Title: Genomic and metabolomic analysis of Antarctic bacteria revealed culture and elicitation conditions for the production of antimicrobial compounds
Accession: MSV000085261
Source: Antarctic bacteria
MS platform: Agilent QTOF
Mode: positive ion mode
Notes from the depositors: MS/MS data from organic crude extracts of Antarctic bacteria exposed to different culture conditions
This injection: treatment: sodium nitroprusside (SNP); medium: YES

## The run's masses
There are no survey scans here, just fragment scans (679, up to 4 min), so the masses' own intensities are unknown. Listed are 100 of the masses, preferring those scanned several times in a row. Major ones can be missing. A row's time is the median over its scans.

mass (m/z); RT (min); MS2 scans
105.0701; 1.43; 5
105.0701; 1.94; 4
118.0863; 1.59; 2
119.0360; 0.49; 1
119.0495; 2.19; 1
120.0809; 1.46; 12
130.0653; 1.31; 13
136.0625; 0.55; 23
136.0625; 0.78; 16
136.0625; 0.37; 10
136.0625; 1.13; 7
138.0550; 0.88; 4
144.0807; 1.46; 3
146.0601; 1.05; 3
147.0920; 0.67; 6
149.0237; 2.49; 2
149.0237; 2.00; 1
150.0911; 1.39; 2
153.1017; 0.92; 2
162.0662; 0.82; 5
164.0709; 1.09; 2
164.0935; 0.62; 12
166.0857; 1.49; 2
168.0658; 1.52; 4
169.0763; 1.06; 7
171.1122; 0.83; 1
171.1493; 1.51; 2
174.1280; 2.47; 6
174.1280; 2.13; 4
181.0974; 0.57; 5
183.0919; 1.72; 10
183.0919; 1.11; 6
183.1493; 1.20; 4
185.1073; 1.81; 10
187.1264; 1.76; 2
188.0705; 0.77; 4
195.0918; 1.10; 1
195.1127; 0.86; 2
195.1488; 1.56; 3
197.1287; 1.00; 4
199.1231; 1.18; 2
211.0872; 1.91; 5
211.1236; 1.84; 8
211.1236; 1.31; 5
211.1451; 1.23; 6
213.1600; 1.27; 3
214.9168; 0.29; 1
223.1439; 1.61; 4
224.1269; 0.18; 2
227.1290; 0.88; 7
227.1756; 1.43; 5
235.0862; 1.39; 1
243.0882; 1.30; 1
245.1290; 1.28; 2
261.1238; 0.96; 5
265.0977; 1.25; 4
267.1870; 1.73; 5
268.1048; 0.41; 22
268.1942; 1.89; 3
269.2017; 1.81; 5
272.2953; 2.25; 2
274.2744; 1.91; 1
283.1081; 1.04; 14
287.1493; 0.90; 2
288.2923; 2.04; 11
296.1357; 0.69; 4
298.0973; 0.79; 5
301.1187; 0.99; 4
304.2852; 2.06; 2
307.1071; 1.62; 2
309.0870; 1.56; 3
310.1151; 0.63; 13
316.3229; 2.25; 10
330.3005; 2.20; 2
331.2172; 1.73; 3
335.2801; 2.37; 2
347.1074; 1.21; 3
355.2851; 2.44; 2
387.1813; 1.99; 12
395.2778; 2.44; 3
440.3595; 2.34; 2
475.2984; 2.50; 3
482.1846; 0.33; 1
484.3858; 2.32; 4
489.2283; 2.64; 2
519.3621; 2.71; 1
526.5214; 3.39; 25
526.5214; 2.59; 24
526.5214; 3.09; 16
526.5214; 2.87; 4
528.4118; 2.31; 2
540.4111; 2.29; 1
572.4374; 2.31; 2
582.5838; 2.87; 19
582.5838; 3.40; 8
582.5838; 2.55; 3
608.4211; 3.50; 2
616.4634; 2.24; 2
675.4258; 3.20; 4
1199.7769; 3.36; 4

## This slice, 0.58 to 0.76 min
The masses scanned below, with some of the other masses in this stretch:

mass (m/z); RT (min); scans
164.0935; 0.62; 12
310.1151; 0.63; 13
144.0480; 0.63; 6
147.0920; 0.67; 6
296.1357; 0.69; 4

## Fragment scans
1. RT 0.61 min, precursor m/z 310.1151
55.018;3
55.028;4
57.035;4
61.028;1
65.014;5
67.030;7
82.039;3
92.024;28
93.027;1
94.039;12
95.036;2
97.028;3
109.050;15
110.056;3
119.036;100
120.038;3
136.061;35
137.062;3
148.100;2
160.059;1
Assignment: Ion C12H16N5O5+, likely [M+H]+ of C12H15N5O5; structure open.
Chance of each structure for C12H15N5O5 [M+H]+:
- CC(=O)OCC1OC(n2cnc3c(N)ncnc32)C(O)C1O, p=26%
- other, p=74%
Assigned peaks:
- 119.036: C5H3N4+
- 94.039: C4H4N3+
- 92.024: C4H2N3+
- 67.030: C3H3N2+
- 65.014: C3HN2+
- 57.035: C3H5O+
- 55.028: C2H3N2+

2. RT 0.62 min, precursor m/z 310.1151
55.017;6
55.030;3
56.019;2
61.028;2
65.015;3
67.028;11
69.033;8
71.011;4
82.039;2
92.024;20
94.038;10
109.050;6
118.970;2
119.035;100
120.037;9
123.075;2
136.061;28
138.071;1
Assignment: Ion C12H16N5O5+, likely [M+H]+ of C12H15N5O5; structure open.
Chance of each structure for C12H15N5O5 [M+H]+:
- CC(=O)OCC1OC(n2cnc3c(N)ncnc32)C(O)C1O, p=26%
- other, p=74%
Assigned peaks:
- 92.024: C4H2N3+
- 69.033: C4H5O+
- 67.028: C3H3N2+
- 55.017: C3H3O+

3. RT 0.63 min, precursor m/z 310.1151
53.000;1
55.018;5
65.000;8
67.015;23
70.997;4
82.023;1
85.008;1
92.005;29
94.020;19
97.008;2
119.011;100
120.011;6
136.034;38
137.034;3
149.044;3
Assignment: Ion C12H16N5O5+, likely [M+H]+ of C12H15N5O5; structure open. This scan alone may not settle the call.
Chance of each structure for C12H15N5O5 [M+H]+:
- CC(=O)OCC1OC(n2cnc3c(N)ncnc32)C(O)C1O, p=19%
- other, p=81%
Assigned peaks:
- 55.018: C3H3O+

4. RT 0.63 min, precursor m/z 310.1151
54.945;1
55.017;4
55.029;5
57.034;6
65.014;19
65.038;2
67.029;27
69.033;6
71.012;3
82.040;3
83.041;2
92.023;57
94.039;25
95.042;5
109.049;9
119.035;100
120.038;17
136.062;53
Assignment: Ion C12H16N5O5+, likely [M+H]+ of C12H15N5O5; structure open.
Chance of each structure for C12H15N5O5 [M+H]+:
- CC(=O)OCC1OC(n2cnc3c(N)ncnc32)C(O)C1O, p=26%
- other, p=74%
Assigned peaks:
- 136.062: C5H6N5+
- 119.035: C5H3N4+
- 94.039: C4H4N3+
- 92.023: C4H2N3+
- 67.029: C3H3N2+
- 65.014: C3HN2+
- 57.034: C3H5O+
- 55.029: C2H3N2+
- 55.017: C3H3O+

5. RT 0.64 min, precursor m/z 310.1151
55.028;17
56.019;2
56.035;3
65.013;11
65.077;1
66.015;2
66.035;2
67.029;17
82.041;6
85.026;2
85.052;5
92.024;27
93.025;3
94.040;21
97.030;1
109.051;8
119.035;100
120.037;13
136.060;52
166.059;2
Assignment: Ion C12H16N5O5+, likely [M+H]+ of C12H15N5O5; structure open.
Chance of each structure for C12H15N5O5 [M+H]+:
- CC(=O)OCC1OC(n2cnc3c(N)ncnc32)C(O)C1O, p=26%
- other, p=74%
Assigned peaks:
- 109.051: C4H5N4+
- 94.040: C4H4N3+
- 92.024: C4H2N3+
- 82.041: C3H4N3+
- 67.029: C3H3N2+
- 65.013: C3HN2+
- 55.028: C2H3N2+

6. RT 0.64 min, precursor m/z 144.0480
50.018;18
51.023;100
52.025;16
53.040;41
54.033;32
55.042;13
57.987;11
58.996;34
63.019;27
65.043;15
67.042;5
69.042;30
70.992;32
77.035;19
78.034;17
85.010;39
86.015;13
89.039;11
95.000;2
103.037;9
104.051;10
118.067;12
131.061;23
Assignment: Ion C6H10NOS+, likely [M+H]+ of C6H9NOS; structure open.
Assigned peaks:
- 85.010: C4H5S+ loss of C2H5NO
- 78.034: C5H4N+
- 58.996: C2H3S+ loss of C4H7NO
- 54.033: C3H4N+ loss of C3H6OS
- 53.040: C4H5+ loss of C2H5NOS
- 51.023: C4H3+ loss of C2H7NOS

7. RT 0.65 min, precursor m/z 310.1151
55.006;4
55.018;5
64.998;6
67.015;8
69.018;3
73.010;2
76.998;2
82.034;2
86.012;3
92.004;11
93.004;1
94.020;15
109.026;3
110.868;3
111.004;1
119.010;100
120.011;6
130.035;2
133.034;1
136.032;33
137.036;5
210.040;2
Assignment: Ion C12H16N5O5+, likely [M+H]+ of C12H15N5O5; structure open. This scan alone may not settle the call.
Chance of each structure for C12H15N5O5 [M+H]+:
- CC(=O)OCC1OC(n2cnc3c(N)ncnc32)C(O)C1O, p=19%
- other, p=81%
Assigned peaks:
- 119.010: C2H3N2O4+
- 55.018: C3H3O+

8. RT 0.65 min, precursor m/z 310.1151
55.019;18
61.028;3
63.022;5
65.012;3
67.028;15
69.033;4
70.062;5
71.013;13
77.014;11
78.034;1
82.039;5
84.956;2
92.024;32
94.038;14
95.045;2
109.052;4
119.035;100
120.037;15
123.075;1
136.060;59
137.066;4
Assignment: Ion C12H16N5O5+, likely [M+H]+ of C12H15N5O5; structure open.
Chance of each structure for C12H15N5O5 [M+H]+:
- CC(=O)OCC1OC(n2cnc3c(N)ncnc32)C(O)C1O, p=26%
- other, p=74%
Assigned peaks:
- 119.035: C5H3N4+
- 94.038: C4H4N3+
- 92.024: C4H2N3+
- 82.039: C3H4N3+
- 77.014: C4HN2+
- 71.013: C3H3O2+
- 67.028: C3H3N2+
- 63.022: C5H3+
- 55.019: C3H3O+

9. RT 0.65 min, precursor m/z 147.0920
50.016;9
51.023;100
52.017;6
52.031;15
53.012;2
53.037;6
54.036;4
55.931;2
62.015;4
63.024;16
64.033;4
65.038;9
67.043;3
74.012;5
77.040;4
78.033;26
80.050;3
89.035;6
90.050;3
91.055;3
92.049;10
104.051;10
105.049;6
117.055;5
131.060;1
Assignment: Tentatively Dimethylbenzimidazole, Cc1cc2nc[nH]c2cc1C (C9H10N2, [M+H]+).
Chance of each structure for C9H10N2 [M+H]+:
- Dimethylbenzimidazole, Cc1cc2nc[nH]c2cc1C, p=51%
- 1,3-Dimethylpyrrolo[1,2-a]pyrazine, Cc1cn2cccc2c(C)n1, p=6%
- 3,4-Dimethylpyrrolo[1,2-a]pyrazine, Cc1ncc2cccn2c1C, p=5%
- other, p=38%
Assigned peaks:
- 92.049: C6H6N+ loss of C3H5N
- 78.033: C5H4N+ loss of C4H7N
- 77.040: C6H5+ loss of C3H6N2
- 65.038: C5H5+ loss of C4H6N2
- 63.024: C5H3+ loss of C4H8N2
- 53.037: C4H5+ loss of C5H6N2
- 52.017: C3H2N+ loss of C6H9N
- 51.023: C4H3+ loss of C5H8N2

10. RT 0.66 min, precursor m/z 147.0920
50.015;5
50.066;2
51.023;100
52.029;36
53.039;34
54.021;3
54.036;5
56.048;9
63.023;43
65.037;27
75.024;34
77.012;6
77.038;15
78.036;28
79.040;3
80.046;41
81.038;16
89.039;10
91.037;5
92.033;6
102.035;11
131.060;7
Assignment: Tentatively Dimethylbenzimidazole, Cc1cc2nc[nH]c2cc1C (C9H10N2, [M+H]+).
Chance of each structure for C9H10N2 [M+H]+:
- Dimethylbenzimidazole, Cc1cc2nc[nH]c2cc1C, p=50%
- 1,3-Dimethylpyrrolo[1,2-a]pyrazine, Cc1cn2cccc2c(C)n1, p=6%
- 3,4-Dimethylpyrrolo[1,2-a]pyrazine, Cc1ncc2cccn2c1C, p=5%
- other, p=39%
Assigned peaks:
- 131.060: C8H7N2+ loss of CH4
- 102.035: C7H4N+ loss of C2H7N
- 89.039: C7H5+ loss of C2H6N2
- 77.038: C6H5+ loss of C3H6N2
- 77.012: C4HN2+ loss of C5H10
- 65.037: C5H5+ loss of C4H6N2
- 63.023: C5H3+ loss of C4H8N2
- 56.048: C3H6N+ loss of C6H5N
- 53.039: C4H5+ loss of C5H6N2
- 51.023: C4H3+ loss of C5H8N2

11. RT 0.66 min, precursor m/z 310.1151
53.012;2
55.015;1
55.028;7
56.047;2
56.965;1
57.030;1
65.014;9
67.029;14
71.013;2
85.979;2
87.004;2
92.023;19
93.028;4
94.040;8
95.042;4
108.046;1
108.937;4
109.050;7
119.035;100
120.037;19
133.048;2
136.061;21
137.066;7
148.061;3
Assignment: Ion C12H16N5O5+, likely [M+H]+ of C12H15N5O5; structure open.
Chance of each structure for C12H15N5O5 [M+H]+:
- CC(=O)OCC1OC(n2cnc3c(N)ncnc32)C(O)C1O, p=26%
- other, p=74%
Assigned peaks:
- 94.040: C4H4N3+
- 92.023: C4H2N3+
- 67.029: C3H3N2+
- 65.014: C3HN2+
- 55.028: C2H3N2+

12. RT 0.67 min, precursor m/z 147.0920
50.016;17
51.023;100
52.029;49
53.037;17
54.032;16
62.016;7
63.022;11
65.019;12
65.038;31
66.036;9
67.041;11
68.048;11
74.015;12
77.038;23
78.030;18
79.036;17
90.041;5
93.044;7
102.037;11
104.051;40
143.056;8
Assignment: Tentatively Dimethylbenzimidazole, Cc1cc2nc[nH]c2cc1C (C9H10N2, [M+H]+).
Chance of each structure for C9H10N2 [M+H]+:
- Dimethylbenzimidazole, Cc1cc2nc[nH]c2cc1C, p=51%
- 1,3-Dimethylpyrrolo[1,2-a]pyrazine, Cc1cn2cccc2c(C)n1, p=6%
- 3,4-Dimethylpyrrolo[1,2-a]pyrazine, Cc1ncc2cccn2c1C, p=5%
- other, p=38%
Assigned peaks:
- 93.044: C5H5N2+ loss of C4H6
- 77.038: C6H5+ loss of C3H6N2
- 68.048: C4H6N+ loss of C5H5N
- 65.038: C5H5+ loss of C4H6N2
- 63.022: C5H3+ loss of C4H8N2
- 53.037: C4H5+ loss of C5H6N2
- 51.023: C4H3+ loss of C5H8N2

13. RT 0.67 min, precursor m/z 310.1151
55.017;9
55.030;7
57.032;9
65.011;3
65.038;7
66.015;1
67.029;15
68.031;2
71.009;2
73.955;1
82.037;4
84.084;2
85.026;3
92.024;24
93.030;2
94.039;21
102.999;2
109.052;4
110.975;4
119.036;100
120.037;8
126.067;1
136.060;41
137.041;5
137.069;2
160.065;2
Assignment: Ion C12H16N5O5+, likely [M+H]+ of C12H15N5O5; structure open.
Chance of each structure for C12H15N5O5 [M+H]+:
- CC(=O)OCC1OC(n2cnc3c(N)ncnc32)C(O)C1O, p=26%
- other, p=74%
Assigned peaks:
- 94.039: C4H4N3+
- 92.024: C4H2N3+
- 67.029: C3H3N2+
- 65.038: C5H5+
- 55.030: C2H3N2+
- 55.017: C3H3O+

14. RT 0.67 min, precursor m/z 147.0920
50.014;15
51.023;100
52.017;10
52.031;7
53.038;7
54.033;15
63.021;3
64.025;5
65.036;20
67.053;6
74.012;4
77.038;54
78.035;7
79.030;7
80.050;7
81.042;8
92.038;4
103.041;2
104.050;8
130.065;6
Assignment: [M+H]+ of C9H10N2, probably Dimethylbenzimidazole, Cc1cc2nc[nH]c2cc1C.
Chance of each structure for C9H10N2 [M+H]+:
- Dimethylbenzimidazole, Cc1cc2nc[nH]c2cc1C, p=71%
- other, p=29%
Assigned peaks:
- 130.065: C9H8N+ loss of NH3
- 104.050: C7H6N+ loss of C2H5N
- 80.050: C5H6N+ loss of C4H5N
- 79.030: C4H3N2+ loss of C5H8
- 78.035: C5H4N+ loss of C4H7N
- 77.038: C6H5+ phenyl
- 67.053: C5H7+ loss of C4H4N2
- 54.033: C3H4N+ loss of C6H7N
- 53.038: C4H5+ loss of C5H6N2
- 52.017: C3H2N+ loss of C6H9N
- 51.023: C4H3+ loss of C5H8N2

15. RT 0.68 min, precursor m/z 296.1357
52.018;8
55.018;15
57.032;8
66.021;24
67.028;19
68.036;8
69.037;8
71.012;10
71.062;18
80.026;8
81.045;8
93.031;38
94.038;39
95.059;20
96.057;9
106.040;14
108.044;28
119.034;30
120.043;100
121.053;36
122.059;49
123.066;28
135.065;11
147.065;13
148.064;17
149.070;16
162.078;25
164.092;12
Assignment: [M+H]+ of C12H17N5O4, probably N6,N6-Dimethyladenosine, CN(C)c1ncnc2c1ncn2C1OC(CO)C(O)C1O.
Chance of each structure for C12H17N5O4 [M+H]+:
- N6,N6-Dimethyladenosine, CN(C)c1ncnc2c1ncn2C1OC(CO)C(O)C1O, p=75%
- other, p=25%
Assigned peaks:
- 149.070: C8H9N2O+
- 122.059: C7H8NO+
- 108.044: C6H6NO+
- 106.040: C5H4N3+
- 95.059: C5H7N2+
- 81.045: C4H5N2+
- 71.012: C3H3O2+
- 67.028: C3H3N2+
- 57.032: C3H5O+
- 55.018: C3H3O+
- 52.018: C3H2N+

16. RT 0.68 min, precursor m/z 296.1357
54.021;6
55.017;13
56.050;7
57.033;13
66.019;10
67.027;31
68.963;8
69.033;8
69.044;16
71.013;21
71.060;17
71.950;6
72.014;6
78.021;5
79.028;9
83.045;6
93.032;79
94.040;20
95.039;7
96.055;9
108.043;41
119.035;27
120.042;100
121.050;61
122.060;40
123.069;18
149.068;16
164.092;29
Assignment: [M+H]+ of C12H17N5O4, probably N6,N6-Dimethyladenosine, CN(C)c1ncnc2c1ncn2C1OC(CO)C(O)C1O.
Chance of each structure for C12H17N5O4 [M+H]+:
- N6,N6-Dimethyladenosine, CN(C)c1ncnc2c1ncn2C1OC(CO)C(O)C1O, p=76%
- other, p=24%
Assigned peaks:
- 122.060: C7H8NO+
- 119.035: C5H3N4+
- 96.055: C4H6N3+
- 94.040: C4H4N3+
- 93.032: C6H5O+
- 79.028: C4H3N2+
- 71.060: C3H7N2+
- 71.013: C3H3O2+
- 69.044: C3H5N2+
- 67.027: C3H3N2+
- 57.033: C3H5O+
- 56.050: C3H6N+
- 55.017: C3H3O+

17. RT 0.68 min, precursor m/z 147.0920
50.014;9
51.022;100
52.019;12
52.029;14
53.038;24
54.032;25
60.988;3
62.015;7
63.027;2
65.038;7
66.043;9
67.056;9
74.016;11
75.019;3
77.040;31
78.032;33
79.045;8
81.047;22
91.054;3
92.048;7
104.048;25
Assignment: Tentatively Dimethylbenzimidazole, Cc1cc2nc[nH]c2cc1C (C9H10N2, [M+H]+).
Chance of each structure for C9H10N2 [M+H]+:
- Dimethylbenzimidazole, Cc1cc2nc[nH]c2cc1C, p=51%
- 1,3-Dimethylpyrrolo[1,2-a]pyrazine, Cc1cn2cccc2c(C)n1, p=6%
- 3,4-Dimethylpyrrolo[1,2-a]pyrazine, Cc1ncc2cccn2c1C, p=5%
- other, p=38%
Assigned peaks:
- 104.048: C7H6N+ loss of C2H5N
- 92.048: C6H6N+ loss of C3H5N
- 65.038: C5H5+ loss of C4H6N2
- 53.038: C4H5+ loss of C5H6N2
- 52.019: C3H2N+ loss of C6H9N
- 51.022: C4H3+ loss of C5H8N2

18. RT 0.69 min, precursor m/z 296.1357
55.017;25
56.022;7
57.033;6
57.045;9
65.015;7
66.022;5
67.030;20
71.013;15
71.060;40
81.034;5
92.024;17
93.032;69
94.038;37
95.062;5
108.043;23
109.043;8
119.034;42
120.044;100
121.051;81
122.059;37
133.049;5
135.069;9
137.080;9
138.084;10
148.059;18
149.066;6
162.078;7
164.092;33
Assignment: [M+H]+ of C12H17N5O4, probably N6,N6-Dimethyladenosine, CN(C)c1ncnc2c1ncn2C1OC(CO)C(O)C1O.
Chance of each structure for C12H17N5O4 [M+H]+:
- N6,N6-Dimethyladenosine, CN(C)c1ncnc2c1ncn2C1OC(CO)C(O)C1O, p=76%
- other, p=24%
Assigned peaks:
- 164.092: C7H10N5+ from *n1cnc2c(N(C)C)ncnc21
- 122.059: C7H8NO+
- 120.044: C7H6NO+
- 94.038: C4H4N3+
- 92.024: C4H2N3+
- 81.034: C5H5O+
- 71.060: C3H7N2+
- 71.013: C3H3O2+
- 67.030: C3H3N2+
- 65.015: C3HN2+
- 57.045: C2H5N2+
- 57.033: C3H5O+
- 55.017: C3H3O+

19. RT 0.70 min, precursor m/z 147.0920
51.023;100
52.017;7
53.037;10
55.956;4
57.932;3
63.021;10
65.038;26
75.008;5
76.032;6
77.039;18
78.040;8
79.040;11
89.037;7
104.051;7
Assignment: [M+H]+ of C9H10N2, probably Dimethylbenzimidazole, Cc1cc2nc[nH]c2cc1C.
Chance of each structure for C9H10N2 [M+H]+:
- Dimethylbenzimidazole, Cc1cc2nc[nH]c2cc1C, p=70%
- other, p=30%
Assigned peaks:
- 89.037: C7H5+ loss of C2H6N2
- 77.039: C6H5+ phenyl
- 65.038: C5H5+ loss of C4H6N2
- 63.021: C5H3+ loss of C4H8N2
- 53.037: C4H5+ loss of C5H6N2
- 52.017: C3H2N+ loss of C6H9N
- 51.023: C4H3+ loss of C5H8N2

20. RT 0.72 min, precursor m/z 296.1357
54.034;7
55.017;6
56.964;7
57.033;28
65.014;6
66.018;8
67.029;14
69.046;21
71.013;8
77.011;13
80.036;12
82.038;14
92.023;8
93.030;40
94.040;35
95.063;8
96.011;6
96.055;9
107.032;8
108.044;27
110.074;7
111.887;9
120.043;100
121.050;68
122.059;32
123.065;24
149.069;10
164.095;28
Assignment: [M+H]+ of C12H17N5O4, probably N6,N6-Dimethyladenosine, CN(C)c1ncnc2c1ncn2C1OC(CO)C(O)C1O.
Chance of each structure for C12H17N5O4 [M+H]+:
- N6,N6-Dimethyladenosine, CN(C)c1ncnc2c1ncn2C1OC(CO)C(O)C1O, p=75%
- other, p=25%
Assigned peaks:
- 122.059: C7H8NO+
- 120.043: C7H6NO+
- 108.044: C6H6NO+
- 96.055: C4H6N3+
- 94.040: C4H4N3+
- 92.023: C4H2N3+
- 82.038: C3H4N3+
- 71.013: C3H3O2+
- 69.046: C3H5N2+
- 67.029: C3H3N2+
- 65.014: C3HN2+
- 57.033: C3H5O+
- 55.017: C3H3O+
- 54.034: C3H4N+

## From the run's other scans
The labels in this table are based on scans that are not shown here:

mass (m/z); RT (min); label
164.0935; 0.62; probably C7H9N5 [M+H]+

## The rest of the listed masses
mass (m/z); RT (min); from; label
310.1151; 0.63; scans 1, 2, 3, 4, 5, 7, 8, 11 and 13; probably C12H15N5O5 [M+H]+
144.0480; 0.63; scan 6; probably C6H9NOS [M+H]+
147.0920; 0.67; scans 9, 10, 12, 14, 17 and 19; likely Dimethylbenzimidazole, C9H10N2 [M+H]+
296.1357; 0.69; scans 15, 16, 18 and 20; likely N6,N6-Dimethyladenosine, C12H17N5O4 [M+H]+